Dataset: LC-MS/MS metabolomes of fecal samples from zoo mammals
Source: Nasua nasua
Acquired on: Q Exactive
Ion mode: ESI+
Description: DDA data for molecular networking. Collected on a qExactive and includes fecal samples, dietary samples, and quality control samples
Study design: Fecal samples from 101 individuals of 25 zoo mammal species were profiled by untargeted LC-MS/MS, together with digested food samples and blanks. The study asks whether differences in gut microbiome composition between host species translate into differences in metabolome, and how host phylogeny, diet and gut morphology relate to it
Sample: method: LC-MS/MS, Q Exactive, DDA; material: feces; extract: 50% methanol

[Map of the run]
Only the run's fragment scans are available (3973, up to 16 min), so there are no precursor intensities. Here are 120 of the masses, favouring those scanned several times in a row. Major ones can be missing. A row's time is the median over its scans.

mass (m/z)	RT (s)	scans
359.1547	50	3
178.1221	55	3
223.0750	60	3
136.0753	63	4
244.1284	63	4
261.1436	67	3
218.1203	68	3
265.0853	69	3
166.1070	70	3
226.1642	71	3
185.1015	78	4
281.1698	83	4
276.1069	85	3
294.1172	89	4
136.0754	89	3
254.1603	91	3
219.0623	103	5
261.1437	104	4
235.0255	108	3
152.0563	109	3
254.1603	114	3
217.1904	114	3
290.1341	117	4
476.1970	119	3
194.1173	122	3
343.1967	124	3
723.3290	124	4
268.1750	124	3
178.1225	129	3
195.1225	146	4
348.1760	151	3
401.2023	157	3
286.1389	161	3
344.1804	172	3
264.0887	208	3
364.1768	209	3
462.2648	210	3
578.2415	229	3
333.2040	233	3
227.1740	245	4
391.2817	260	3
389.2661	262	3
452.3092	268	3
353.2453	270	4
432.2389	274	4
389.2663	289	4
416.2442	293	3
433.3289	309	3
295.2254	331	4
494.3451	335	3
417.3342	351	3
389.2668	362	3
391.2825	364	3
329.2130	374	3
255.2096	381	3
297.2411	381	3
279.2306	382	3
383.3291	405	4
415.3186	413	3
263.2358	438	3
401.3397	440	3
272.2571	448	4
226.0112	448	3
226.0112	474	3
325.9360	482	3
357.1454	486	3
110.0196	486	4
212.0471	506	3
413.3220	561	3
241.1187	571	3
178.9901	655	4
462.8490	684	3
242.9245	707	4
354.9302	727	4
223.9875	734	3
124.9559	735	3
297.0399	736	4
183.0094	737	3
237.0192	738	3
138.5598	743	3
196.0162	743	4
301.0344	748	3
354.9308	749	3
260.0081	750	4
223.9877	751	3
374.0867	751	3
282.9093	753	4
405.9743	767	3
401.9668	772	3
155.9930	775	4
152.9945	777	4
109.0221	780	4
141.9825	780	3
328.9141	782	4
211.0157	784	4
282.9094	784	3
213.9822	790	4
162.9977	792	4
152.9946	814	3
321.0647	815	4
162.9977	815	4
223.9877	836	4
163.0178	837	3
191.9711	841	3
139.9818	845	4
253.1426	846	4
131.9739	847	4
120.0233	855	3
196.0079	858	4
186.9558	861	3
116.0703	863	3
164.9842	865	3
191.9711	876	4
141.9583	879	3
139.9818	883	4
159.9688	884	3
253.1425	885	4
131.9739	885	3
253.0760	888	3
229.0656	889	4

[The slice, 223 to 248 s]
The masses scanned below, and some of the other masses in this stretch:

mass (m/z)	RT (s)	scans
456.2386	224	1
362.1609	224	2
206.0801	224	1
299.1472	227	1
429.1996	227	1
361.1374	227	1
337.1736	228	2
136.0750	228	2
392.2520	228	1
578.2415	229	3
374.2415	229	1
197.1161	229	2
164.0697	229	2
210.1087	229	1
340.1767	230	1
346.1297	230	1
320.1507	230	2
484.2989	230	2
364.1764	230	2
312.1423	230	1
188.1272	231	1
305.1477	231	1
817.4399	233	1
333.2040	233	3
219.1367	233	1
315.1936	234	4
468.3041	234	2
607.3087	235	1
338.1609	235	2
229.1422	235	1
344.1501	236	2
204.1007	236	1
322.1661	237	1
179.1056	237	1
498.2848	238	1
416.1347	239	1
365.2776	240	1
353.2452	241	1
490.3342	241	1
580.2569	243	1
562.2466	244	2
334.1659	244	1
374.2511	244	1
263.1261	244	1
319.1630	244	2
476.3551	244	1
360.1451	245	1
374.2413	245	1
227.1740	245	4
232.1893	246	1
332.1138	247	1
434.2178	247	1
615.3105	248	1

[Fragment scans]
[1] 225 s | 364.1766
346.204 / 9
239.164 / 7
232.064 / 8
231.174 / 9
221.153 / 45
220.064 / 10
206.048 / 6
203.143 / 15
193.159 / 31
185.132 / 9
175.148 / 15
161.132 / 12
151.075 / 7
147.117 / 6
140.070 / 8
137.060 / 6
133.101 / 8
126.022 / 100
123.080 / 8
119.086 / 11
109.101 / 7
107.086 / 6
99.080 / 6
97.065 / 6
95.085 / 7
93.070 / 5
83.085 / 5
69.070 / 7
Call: Composition C16H30NO6S+; not identified further. Another ion of the same compound would help confirm this. Estimated probability 0.97.
Peak formulas, by exact mass:
69.070: C5H9+
83.085: C6H11+
93.070: C7H9+
95.085: C7H11+
97.065: C6H9O+
99.080: C6H11O+
107.086: C8H11+
109.101: C8H13+
119.086: C9H11+
123.080: C8H11O+
126.022: C2H8NO3S+
133.101: C10H13+
137.060: C8H9O2+
140.070: C7H10NO2+
147.117: C11H15+
151.075: C9H11O2+
161.132: C12H17+
175.148: C13H19+
185.132: C14H17+
193.159: C13H21O+
203.143: C14H19O+
206.048: C7H12NO4S+
220.064: C8H14NO4S+
221.153: C14H21O2+
232.064: C9H14NO4S+
239.164: C14H23O3+

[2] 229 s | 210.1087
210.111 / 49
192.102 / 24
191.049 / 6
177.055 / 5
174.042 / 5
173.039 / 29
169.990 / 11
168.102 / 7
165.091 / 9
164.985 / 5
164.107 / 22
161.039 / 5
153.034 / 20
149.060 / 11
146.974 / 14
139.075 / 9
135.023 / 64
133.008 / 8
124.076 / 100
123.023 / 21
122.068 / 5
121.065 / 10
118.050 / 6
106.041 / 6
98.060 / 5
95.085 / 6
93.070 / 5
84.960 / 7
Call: Best ion formula, uncertain: C9H17NNaO3+. Another ion of the same compound would help confirm this.

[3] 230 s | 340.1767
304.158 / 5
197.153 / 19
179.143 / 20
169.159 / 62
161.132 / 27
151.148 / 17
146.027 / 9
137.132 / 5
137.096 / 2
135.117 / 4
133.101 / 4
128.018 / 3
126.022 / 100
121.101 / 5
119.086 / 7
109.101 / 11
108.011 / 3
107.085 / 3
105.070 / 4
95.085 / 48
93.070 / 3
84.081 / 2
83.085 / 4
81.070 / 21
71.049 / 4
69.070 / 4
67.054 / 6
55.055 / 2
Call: Likely formula C14H29NO6S ([M+H]+, ion C14H30NO6S+). Estimated probability 0.84.
Peak formulas, by exact mass:
67.054: C5H7+
69.070: C5H9+
81.070: C6H9+
83.085: C6H11+
95.085: C7H11+
109.101: C8H13+
119.086: C9H11+
121.101: C9H13+
126.022: C2H8NO3S+
133.101: C10H13+
137.132: C10H17+
146.027: C5H8NO2S+
151.148: C11H19+
161.132: C12H17+
169.159: C11H21O+
179.143: C12H19O+
197.153: C12H21O2+
304.158: C14H26NO4S+ loss of 2 H2O

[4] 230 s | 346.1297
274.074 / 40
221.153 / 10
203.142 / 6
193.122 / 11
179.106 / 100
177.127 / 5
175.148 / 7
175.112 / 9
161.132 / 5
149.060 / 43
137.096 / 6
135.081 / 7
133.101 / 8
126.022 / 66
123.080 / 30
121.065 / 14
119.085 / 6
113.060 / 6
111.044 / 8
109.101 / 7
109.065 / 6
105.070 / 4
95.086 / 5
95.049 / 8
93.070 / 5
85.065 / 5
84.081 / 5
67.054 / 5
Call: Best ion formula, uncertain: C15H24NO6S+. Estimated probability 0.53.
Peak formulas, by exact mass:
67.054: C5H7+
84.081: C5H10N+
85.065: C5H9O+
93.070: C7H9+
95.049: C6H7O+
95.086: C7H11+
105.070: C8H9+
109.065: C7H9O+
109.101: C8H13+
111.044: C6H7O2+
113.060: C6H9O2+
119.085: C9H11+
121.065: C8H9O+
123.080: C8H11O+
126.022: C2H8NO3S+
133.101: C10H13+
135.081: C9H11O+
137.096: C9H13O+
149.060: C9H9O2+
161.132: C12H17+
175.112: C12H15O+
175.148: C13H19+
177.127: C12H17O+
179.106: C11H15O2+
193.122: C12H17O2+
203.142: C14H19O+
221.153: C14H21O2+
274.074: C11H16NO5S+ loss of C4H8O

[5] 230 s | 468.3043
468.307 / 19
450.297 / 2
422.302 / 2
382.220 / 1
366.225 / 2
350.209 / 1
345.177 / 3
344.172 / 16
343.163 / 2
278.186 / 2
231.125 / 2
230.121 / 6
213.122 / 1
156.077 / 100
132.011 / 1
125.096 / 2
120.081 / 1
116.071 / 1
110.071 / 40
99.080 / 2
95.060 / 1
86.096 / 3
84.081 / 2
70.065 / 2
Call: Likely formula C24H41N3O6 ([M+H]+, ion C24H42N3O6+). Estimated probability 0.94. Likely class: Carboxylic acids and derivatives.
Peak formulas, by exact mass:
110.071: C5H8N3+
156.077: C6H10N3O2+
468.307: C24H42N3O6+ (precursor)

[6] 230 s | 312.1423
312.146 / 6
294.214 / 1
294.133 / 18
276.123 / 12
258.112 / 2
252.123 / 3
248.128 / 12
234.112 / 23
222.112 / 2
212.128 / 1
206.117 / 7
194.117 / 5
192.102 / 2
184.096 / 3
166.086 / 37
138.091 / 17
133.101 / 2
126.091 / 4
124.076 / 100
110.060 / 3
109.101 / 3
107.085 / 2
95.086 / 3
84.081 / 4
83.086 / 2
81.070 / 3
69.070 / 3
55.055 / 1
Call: Composition C15H22NO6+; not identified further. Estimated probability 0.99.
Peak formulas, by exact mass:
124.076: C7H10NO+
138.091: C8H12NO+
166.086: C9H12NO2+
194.117: C11H16NO2+
206.117: C12H16NO2+
234.112: C13H16NO3+ loss of C2H6O3
248.128: C14H18NO3+ loss of CH2O2 + H2O
276.123: C15H18NO4+ loss of 2 H2O
294.133: C15H20NO5+ loss of H2O
312.146: C15H22NO6+ (precursor)

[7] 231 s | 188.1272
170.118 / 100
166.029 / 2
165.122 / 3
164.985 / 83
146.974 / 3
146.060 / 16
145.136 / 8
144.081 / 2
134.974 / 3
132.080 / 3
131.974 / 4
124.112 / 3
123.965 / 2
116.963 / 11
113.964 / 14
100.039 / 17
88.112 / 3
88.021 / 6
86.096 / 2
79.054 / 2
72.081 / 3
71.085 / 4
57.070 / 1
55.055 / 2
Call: Likely formula C9H17NO3 ([M+H]+, ion C9H18NO3+).

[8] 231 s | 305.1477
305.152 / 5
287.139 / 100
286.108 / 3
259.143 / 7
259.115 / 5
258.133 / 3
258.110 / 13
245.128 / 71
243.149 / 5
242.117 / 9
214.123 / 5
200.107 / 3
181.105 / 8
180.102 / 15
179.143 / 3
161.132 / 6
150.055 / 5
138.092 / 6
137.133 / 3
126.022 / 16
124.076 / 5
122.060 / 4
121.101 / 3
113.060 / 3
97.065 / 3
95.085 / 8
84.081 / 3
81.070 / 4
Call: Likely formula C16H20N2O4 ([M+H]+, ion C16H21N2O4+). Estimated probability 0.94. Likely class: Pyrrolines.
Chance of each structure for C16H20N2O4 [M+H]+:
CCC1=C(C=C2NC(=O)C(CCC(=O)O)=C2C)NC(=O)C1C, p=0.11
CCC1C(=O)NC(C=C2NC(=O)C(CCC(=O)O)=C2C)=C1C, p=0.11
other, p=0.78
Peak formulas, by exact mass:
81.070: C6H9+
95.085: C7H11+
124.076: C7H10NO+
138.092: C8H12NO+
150.055: C8H8NO2+
161.132: C12H17+
180.102: C10H14NO2+
214.123: C14H16NO+ loss of C2H5NO3
242.117: C15H16NO2+ loss of CH5NO2
243.149: C15H19N2O+ loss of CH2O3
245.128: C14H17N2O2+ loss of C2H4O2
259.143: C15H19N2O2+ loss of CH2O2
287.139: C16H19N2O3+ loss of H2O
305.152: C16H21N2O4+ (precursor)

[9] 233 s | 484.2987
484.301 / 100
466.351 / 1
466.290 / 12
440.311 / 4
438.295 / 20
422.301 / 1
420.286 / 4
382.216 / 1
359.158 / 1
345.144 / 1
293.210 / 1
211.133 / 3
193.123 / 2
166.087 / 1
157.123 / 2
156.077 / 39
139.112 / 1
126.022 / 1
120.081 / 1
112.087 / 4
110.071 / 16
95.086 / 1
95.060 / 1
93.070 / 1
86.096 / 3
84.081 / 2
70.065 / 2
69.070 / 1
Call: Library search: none. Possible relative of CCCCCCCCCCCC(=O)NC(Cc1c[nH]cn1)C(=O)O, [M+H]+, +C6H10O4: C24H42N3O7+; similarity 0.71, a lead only. Tentative formulas, best first: C24H42N3O7+ 0.71. If right, neutral C24H41N3O7, [M+H]+. If C24H42N3O7+: peaks explained: 466.290 C24H40N3O6+, 440.311 C23H42N3O5+, 438.295 C23H40N3O5+, 420.286 C23H38N3O4+, 211.133 C12H19O3+, 193.123 C12H17O2+, 157.123 C9H17O2+, 156.077 C6H10N3O2+, 112.087 C5H10N3+, 110.071 C5H8N3+, 86.096 C5H12N+, 84.081 C5H10N+, 70.065 C4H8N+. Neutral losses: H2O to 466.290, CH2O2 to 438.295.

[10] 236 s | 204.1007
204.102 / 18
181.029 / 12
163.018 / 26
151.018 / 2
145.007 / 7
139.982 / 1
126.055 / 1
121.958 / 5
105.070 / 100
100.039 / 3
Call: Best ion formula, uncertain: C12H14NO2+. Estimated probability 0.86.
Peak formulas, by exact mass:
105.070: C8H9+ loss of C4H5NO2
204.102: C12H14NO2+ (precursor)

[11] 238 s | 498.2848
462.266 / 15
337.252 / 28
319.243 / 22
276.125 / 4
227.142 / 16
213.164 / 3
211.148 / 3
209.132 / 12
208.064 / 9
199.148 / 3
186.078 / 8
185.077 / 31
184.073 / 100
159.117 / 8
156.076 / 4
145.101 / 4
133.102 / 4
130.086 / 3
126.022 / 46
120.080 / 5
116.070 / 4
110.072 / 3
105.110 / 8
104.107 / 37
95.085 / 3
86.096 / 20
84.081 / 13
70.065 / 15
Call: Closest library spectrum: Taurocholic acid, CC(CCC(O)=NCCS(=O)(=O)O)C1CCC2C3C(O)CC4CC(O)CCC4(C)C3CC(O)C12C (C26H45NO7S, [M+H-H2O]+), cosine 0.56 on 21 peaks; too weak to name it. Formula: undetermined. Neutral losses: 2 H2O to 462.266. By mass alone: 159.117 C12H15+, 104.107 C5H14NO+, 86.096 C5H12N+, 84.081 C5H10N+, 70.065 C4H8N+.

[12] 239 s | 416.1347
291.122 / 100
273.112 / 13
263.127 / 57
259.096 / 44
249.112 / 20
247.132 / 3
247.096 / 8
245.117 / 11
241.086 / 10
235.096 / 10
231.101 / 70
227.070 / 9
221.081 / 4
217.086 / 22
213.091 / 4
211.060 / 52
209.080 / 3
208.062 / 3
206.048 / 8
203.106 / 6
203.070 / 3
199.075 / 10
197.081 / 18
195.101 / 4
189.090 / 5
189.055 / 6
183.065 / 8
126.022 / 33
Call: Likely formula C18H25NO8S ([M+H]+, ion C18H26NO8S+). Estimated probability 0.75.
Chance of each structure for C18H25NO8S [M+H]+:
COC1=C(OC)C(=O)C(CC=C(C)CCC(=O)NCCS(=O)(=O)O)=C(C)C1=O (in silico), p=0.21
other, p=0.79
Peak formulas, by exact mass:
126.022: C2H8NO3S+
183.065: C9H11O4+
189.055: C11H9O3+
189.090: C12H13O2+
195.101: C11H15O3+
197.081: C10H13O4+
199.075: C13H11O2+
203.106: C13H15O2+
206.048: C7H12NO4S+
211.060: C10H11O5+
213.091: C14H13O2+
217.086: C13H13O3+
221.081: C12H13O4+
227.070: C14H11O3+
231.101: C14H15O3+
235.096: C13H15O4+
241.086: C15H13O3+
245.117: C15H17O3+
247.096: C14H15O4+
249.112: C14H17O4+
259.096: C15H15O4+
263.127: C15H19O4+
273.112: C16H17O4+
291.122: C16H19O5+

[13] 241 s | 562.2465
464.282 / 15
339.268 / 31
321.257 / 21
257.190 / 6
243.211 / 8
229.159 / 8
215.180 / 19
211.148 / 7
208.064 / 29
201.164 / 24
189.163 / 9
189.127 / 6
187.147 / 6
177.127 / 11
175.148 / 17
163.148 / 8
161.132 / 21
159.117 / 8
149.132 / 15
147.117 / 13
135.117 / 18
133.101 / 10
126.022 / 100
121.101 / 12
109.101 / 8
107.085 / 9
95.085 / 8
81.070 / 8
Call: Best ion formula, uncertain: C26H44NO8S2+. This scan alone may not settle the call. Estimated probability 0.64.
Peak formulas, by exact mass:
81.070: C6H9+
95.085: C7H11+
107.085: C8H11+
109.101: C8H13+
121.101: C9H13+
126.022: C2H8NO3S+
133.101: C10H13+
135.117: C10H15+
147.117: C11H15+
149.132: C11H17+
159.117: C12H15+
161.132: C12H17+
163.148: C12H19+
175.148: C13H19+
177.127: C12H17O+
187.147: C14H19+
189.127: C13H17O+
189.163: C14H21+
201.164: C15H21+
208.064: C7H14NO4S+
211.148: C16H19+
215.180: C16H23+
229.159: C16H21O+
243.211: C18H27+
257.190: C18H25O+
321.257: C24H33+
339.268: C24H35O+
464.282: C26H42NO4S+ loss of H2O4S

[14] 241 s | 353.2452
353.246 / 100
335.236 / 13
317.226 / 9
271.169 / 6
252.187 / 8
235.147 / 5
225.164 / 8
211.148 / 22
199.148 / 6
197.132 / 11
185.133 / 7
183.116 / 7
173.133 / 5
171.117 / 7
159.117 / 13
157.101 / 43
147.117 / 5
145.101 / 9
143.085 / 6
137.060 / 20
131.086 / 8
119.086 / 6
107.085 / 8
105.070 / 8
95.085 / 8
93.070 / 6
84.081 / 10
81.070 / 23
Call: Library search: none. Formula: undetermined. Neutral losses: H2O to 335.236, 2 H2O to 317.226. By mass alone: 173.133 C13H17+, 171.117 C13H15+, 159.117 C12H15+, 157.101 C12H13+, 147.117 C11H15+, 145.101 C11H13+, 143.085 C11H11+, 131.086 C10H11+, 119.086 C9H11+, 107.085 C8H11+, 105.070 C8H9+, 95.085 C7H11+, 93.070 C7H9+, 84.081 C5H10N+, 81.070 C6H9+.

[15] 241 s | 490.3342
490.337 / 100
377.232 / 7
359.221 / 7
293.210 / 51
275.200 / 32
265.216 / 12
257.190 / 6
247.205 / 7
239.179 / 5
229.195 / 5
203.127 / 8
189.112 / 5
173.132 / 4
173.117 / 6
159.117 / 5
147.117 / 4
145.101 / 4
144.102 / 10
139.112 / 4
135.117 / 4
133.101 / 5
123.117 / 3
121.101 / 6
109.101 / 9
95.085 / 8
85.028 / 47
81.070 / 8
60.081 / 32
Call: Best ion formula, uncertain: C25H48NO8+. Estimated probability 0.88.
Peak formulas, by exact mass:
60.081: C3H10N+
81.070: C6H9+
85.028: C4H5O2+
95.085: C7H11+
109.101: C8H13+
121.101: C9H13+
123.117: C9H15+
133.101: C10H13+
135.117: C10H15+
139.112: C9H15O+
144.102: C7H14NO2+
145.101: C11H13+
147.117: C11H15+
159.117: C12H15+
173.117: C9H17O3+
173.132: C13H17+
189.112: C9H17O4+
203.127: C10H19O4+
229.195: C17H25+
239.179: C18H23+
247.205: C17H27O+
257.190: C18H25O+
265.216: C17H29O2+
359.221: C22H31O4+
377.232: C22H33O5+
490.337: C25H48NO8+ (precursor)

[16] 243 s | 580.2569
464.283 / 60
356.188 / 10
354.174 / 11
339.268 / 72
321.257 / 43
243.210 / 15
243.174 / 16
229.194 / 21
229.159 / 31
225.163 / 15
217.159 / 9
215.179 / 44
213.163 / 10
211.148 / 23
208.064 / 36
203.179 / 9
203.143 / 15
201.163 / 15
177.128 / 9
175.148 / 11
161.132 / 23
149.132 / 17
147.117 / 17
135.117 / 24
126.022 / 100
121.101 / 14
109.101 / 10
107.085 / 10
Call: [M+H]+ of C26H45NO9S2; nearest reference CC(CCC(=O)NCCS(=O)(=O)O)C1CCC2C3CCC4CC(OS(=O)(=O)O)CCC4(C)C3CC(O)C12C, or a close isomer. Alternative with the same formula: CC(CCC(=O)NCCS(=O)(=O)O)C1CCC2C3C(O)CC4CC(OS(=O)(=O)O)CCC4(C)C3CCC12C.
Peak formulas, by exact mass:
107.085: C8H11+
121.101: C9H13+
126.022: C2H8NO3S+
135.117: C10H15+
147.117: C11H15+
149.132: C11H17+
161.132: C12H17+
175.148: C13H19+
177.128: C12H17O+
201.163: C15H21+
203.143: C14H19O+
203.179: C15H23+
208.064: C7H14NO4S+
211.148: C16H19+
213.163: C16H21+
215.179: C16H23+
225.163: C17H21+
229.159: C16H21O+
229.194: C17H25+
243.174: C17H23O+
243.210: C18H27+
321.257: C24H33+
339.268: C24H35O+
354.174: C18H28NO4S+
356.188: C18H30NO4S+

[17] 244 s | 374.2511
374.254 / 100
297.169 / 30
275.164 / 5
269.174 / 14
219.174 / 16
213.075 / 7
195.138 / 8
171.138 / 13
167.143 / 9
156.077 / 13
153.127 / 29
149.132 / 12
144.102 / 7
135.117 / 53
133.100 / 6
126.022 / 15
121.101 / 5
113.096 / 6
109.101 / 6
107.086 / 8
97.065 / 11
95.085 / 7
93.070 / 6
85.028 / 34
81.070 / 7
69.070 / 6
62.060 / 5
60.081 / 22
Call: Level 3: CAR 12:1;O2 | C19H35NO6 | [M+H]+.
Peak formulas, by exact mass:
60.081: C3H10N+
62.060: C2H8NO+
69.070: C5H9+
81.070: C6H9+
85.028: C4H5O2+
93.070: C7H9+
95.085: C7H11+
97.065: C6H9O+
107.086: C8H11+
109.101: C8H13+
113.096: C7H13O+
121.101: C9H13+
133.100: C10H13+
135.117: C10H15+
144.102: C7H14NO2+
149.132: C11H17+
153.127: C10H17O+
167.143: C11H19O+
171.138: C10H19O2+
195.138: C12H19O2+
269.174: C15H25O4+
275.164: C17H23O3+
297.169: C16H25O5+
374.254: C19H36NO6+ (precursor)

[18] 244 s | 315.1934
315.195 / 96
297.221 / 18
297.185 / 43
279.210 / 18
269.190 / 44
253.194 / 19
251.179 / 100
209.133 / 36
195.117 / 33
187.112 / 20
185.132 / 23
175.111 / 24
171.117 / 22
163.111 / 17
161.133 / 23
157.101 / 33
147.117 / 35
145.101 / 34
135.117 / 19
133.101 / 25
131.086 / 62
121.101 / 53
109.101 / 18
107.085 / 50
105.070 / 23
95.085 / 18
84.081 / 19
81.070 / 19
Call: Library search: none. Formula: undetermined. Neutral losses: H2O to 297.185, CH2O2 to 269.190, CH2O2 + H2O to 251.179. By mass alone: 161.133 C12H17+, 147.117 C11H15+, 145.101 C11H13+, 135.117 C10H15+, 133.101 C10H13+, 131.086 C10H11+, 121.101 C9H13+, 109.101 C8H13+, 107.085 C8H11+, 105.070 C8H9+, 95.085 C7H11+, 84.081 C5H10N+, 81.070 C6H9+.

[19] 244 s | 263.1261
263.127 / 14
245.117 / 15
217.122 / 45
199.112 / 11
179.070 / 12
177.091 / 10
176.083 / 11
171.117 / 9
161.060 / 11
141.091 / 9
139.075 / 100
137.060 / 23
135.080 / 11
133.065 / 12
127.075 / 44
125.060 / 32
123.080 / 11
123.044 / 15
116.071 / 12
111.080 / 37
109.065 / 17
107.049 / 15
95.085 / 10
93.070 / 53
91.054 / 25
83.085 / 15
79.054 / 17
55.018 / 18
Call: Composition C15H19O4+; not identified further. Estimated probability 1.00.
Peak formulas, by exact mass:
55.018: C3H3O+
79.054: C6H7+
83.085: C6H11+
91.054: C7H7+
93.070: C7H9+
95.085: C7H11+
107.049: C7H7O+
109.065: C7H9O+
111.080: C7H11O+
123.044: C7H7O2+
123.080: C8H11O+
125.060: C7H9O2+
127.075: C7H11O2+
133.065: C9H9O+
135.080: C9H11O+
137.060: C8H9O2+
139.075: C8H11O2+
141.091: C8H13O2+
161.060: C10H9O2+
171.117: C13H15+ loss of C2H4O4
176.083: C11H12O2+•
177.091: C11H13O2+ loss of C4H6O2
179.070: C10H11O3+ loss of C5H8O
199.112: C14H15O+ loss of CH2O2 + H2O
217.122: C14H17O2+ loss of CH2O2
245.117: C15H17O3+ loss of H2O
263.127: C15H19O4+ (precursor)

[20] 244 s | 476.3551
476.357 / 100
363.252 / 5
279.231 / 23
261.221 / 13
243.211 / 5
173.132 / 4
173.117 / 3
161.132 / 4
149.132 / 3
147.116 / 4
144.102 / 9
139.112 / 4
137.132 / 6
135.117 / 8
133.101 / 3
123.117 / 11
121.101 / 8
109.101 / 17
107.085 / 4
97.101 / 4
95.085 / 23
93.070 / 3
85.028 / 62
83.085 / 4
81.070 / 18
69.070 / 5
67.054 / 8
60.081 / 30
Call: Tentatively the lipid CAR 18:0;O3 (C25H49NO7, [M+H]+). Estimated probability 0.80.
Peak formulas, by exact mass:
60.081: C3H10N+
67.054: C5H7+
69.070: C5H9+
81.070: C6H9+
83.085: C6H11+
85.028: C4H5O2+
93.070: C7H9+
95.085: C7H11+
97.101: C7H13+
107.085: C8H11+
109.101: C8H13+
121.101: C9H13+
123.117: C9H15+
133.101: C10H13+
135.117: C10H15+
137.132: C10H17+
139.112: C9H15O+
144.102: C7H14NO2+
147.116: C11H15+
149.132: C11H17+
161.132: C12H17+
173.117: C9H17O3+
173.132: C13H17+
243.211: C18H27+
261.221: C18H29O+
363.252: C22H35O4+
476.357: C25H50NO7+ (precursor)

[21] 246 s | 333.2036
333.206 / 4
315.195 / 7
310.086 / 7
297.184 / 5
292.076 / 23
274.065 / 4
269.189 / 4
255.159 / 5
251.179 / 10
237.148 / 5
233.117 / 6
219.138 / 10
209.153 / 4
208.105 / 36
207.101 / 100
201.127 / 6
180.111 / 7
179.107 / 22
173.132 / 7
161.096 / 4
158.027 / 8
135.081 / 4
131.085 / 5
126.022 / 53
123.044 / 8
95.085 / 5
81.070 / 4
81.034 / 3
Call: Best ion formula, uncertain: C20H29O4+. The call may need more than this one scan. Estimated probability 0.55.
Peak formulas, by exact mass:
95.085: C7H11+
123.044: C7H7O2+
131.085: C10H11+
173.132: C13H17+
179.107: C11H15O2+
201.127: C14H17O+
207.101: C12H15O3+
219.138: C14H19O2+
233.117: C14H17O3+
237.148: C14H21O3+ loss of C6H8O
251.179: C19H23+
255.159: C14H23O4+ loss of C6H6
269.189: C19H25O+ loss of CH2O2 + H2O
297.184: C20H25O2+ loss of 2 H2O
315.195: C20H27O3+ loss of H2O
333.206: C20H29O4+ (precursor)

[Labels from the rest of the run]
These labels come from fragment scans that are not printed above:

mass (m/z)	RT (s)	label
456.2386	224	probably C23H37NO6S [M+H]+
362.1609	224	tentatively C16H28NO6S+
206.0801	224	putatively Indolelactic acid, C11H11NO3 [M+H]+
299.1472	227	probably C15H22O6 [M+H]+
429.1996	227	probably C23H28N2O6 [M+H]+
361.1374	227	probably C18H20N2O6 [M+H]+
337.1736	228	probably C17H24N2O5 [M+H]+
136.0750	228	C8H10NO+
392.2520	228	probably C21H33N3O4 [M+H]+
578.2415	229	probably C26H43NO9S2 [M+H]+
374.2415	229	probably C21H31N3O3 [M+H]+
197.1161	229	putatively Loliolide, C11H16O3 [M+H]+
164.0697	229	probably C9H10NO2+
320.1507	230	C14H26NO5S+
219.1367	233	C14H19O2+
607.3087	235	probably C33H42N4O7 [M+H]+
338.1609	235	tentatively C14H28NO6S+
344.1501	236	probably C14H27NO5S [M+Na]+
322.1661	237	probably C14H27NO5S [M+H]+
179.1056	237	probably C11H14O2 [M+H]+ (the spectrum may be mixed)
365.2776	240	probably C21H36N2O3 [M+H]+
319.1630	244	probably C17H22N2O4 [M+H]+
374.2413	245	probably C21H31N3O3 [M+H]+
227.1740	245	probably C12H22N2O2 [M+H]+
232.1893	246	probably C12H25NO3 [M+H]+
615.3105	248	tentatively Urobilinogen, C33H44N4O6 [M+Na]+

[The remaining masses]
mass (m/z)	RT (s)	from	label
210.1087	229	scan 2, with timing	probably [M+Na]+ of the molecule that gives 188.1272 (C9H17NO3)
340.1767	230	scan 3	probably C14H29NO6S [M+H]+
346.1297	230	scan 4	tentatively C15H24NO6S+
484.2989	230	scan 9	unknown
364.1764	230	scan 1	probably C16H30NO6S+
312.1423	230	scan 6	C15H22NO6+
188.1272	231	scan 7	probably C9H17NO3 [M+H]+
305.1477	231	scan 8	probably C16H20N2O4 [M+H]+
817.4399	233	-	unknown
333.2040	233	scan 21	tentatively C20H29O4+
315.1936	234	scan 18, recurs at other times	unknown (perhaps background, or a peak's tail)
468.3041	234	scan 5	probably C24H41N3O6 [M+H]+
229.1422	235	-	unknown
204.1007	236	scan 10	tentatively C12H14NO2+
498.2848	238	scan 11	unknown
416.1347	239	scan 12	probably C18H25NO8S [M+H]+
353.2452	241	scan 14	unknown
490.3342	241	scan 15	tentatively C25H48NO8+
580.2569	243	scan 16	tentatively CC(CCC(=O)NCCS(=O)(=O)O)C1CCC2C3CCC4CC(OS(=O)(=O)O)CCC4(C)C3CC(O)C12C or an isomer, C26H45NO9S2 [M+H]+
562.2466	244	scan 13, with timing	probably [M+H-H2O]+ of the molecule that gives 580.2569 (C26H45NO9S2)
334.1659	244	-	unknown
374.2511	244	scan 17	CAR 12:1;O2, C19H35NO6 [M+H]+
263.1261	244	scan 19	C15H19O4+
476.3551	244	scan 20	tentatively CAR 18:0;O3, C25H49NO7 [M+H]+
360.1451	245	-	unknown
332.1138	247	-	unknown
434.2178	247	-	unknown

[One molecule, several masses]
- At 231 s, 2 masses probably come from one molecule, C9H17NO3: 188.1272 [M+H]+ and 210.1087 [M+Na]+.
- At 243 s, 2 masses probably come from one molecule, tentatively CC(CCC(=O)NCCS(=O)(=O)O)C1CCC2C3CCC4CC(OS(=O)(=O)O)CCC4(C)C3CC(O)C12C or an isomer (C26H45NO9S2): 580.2569 [M+H]+ and 562.2466 [M+H-H2O]+.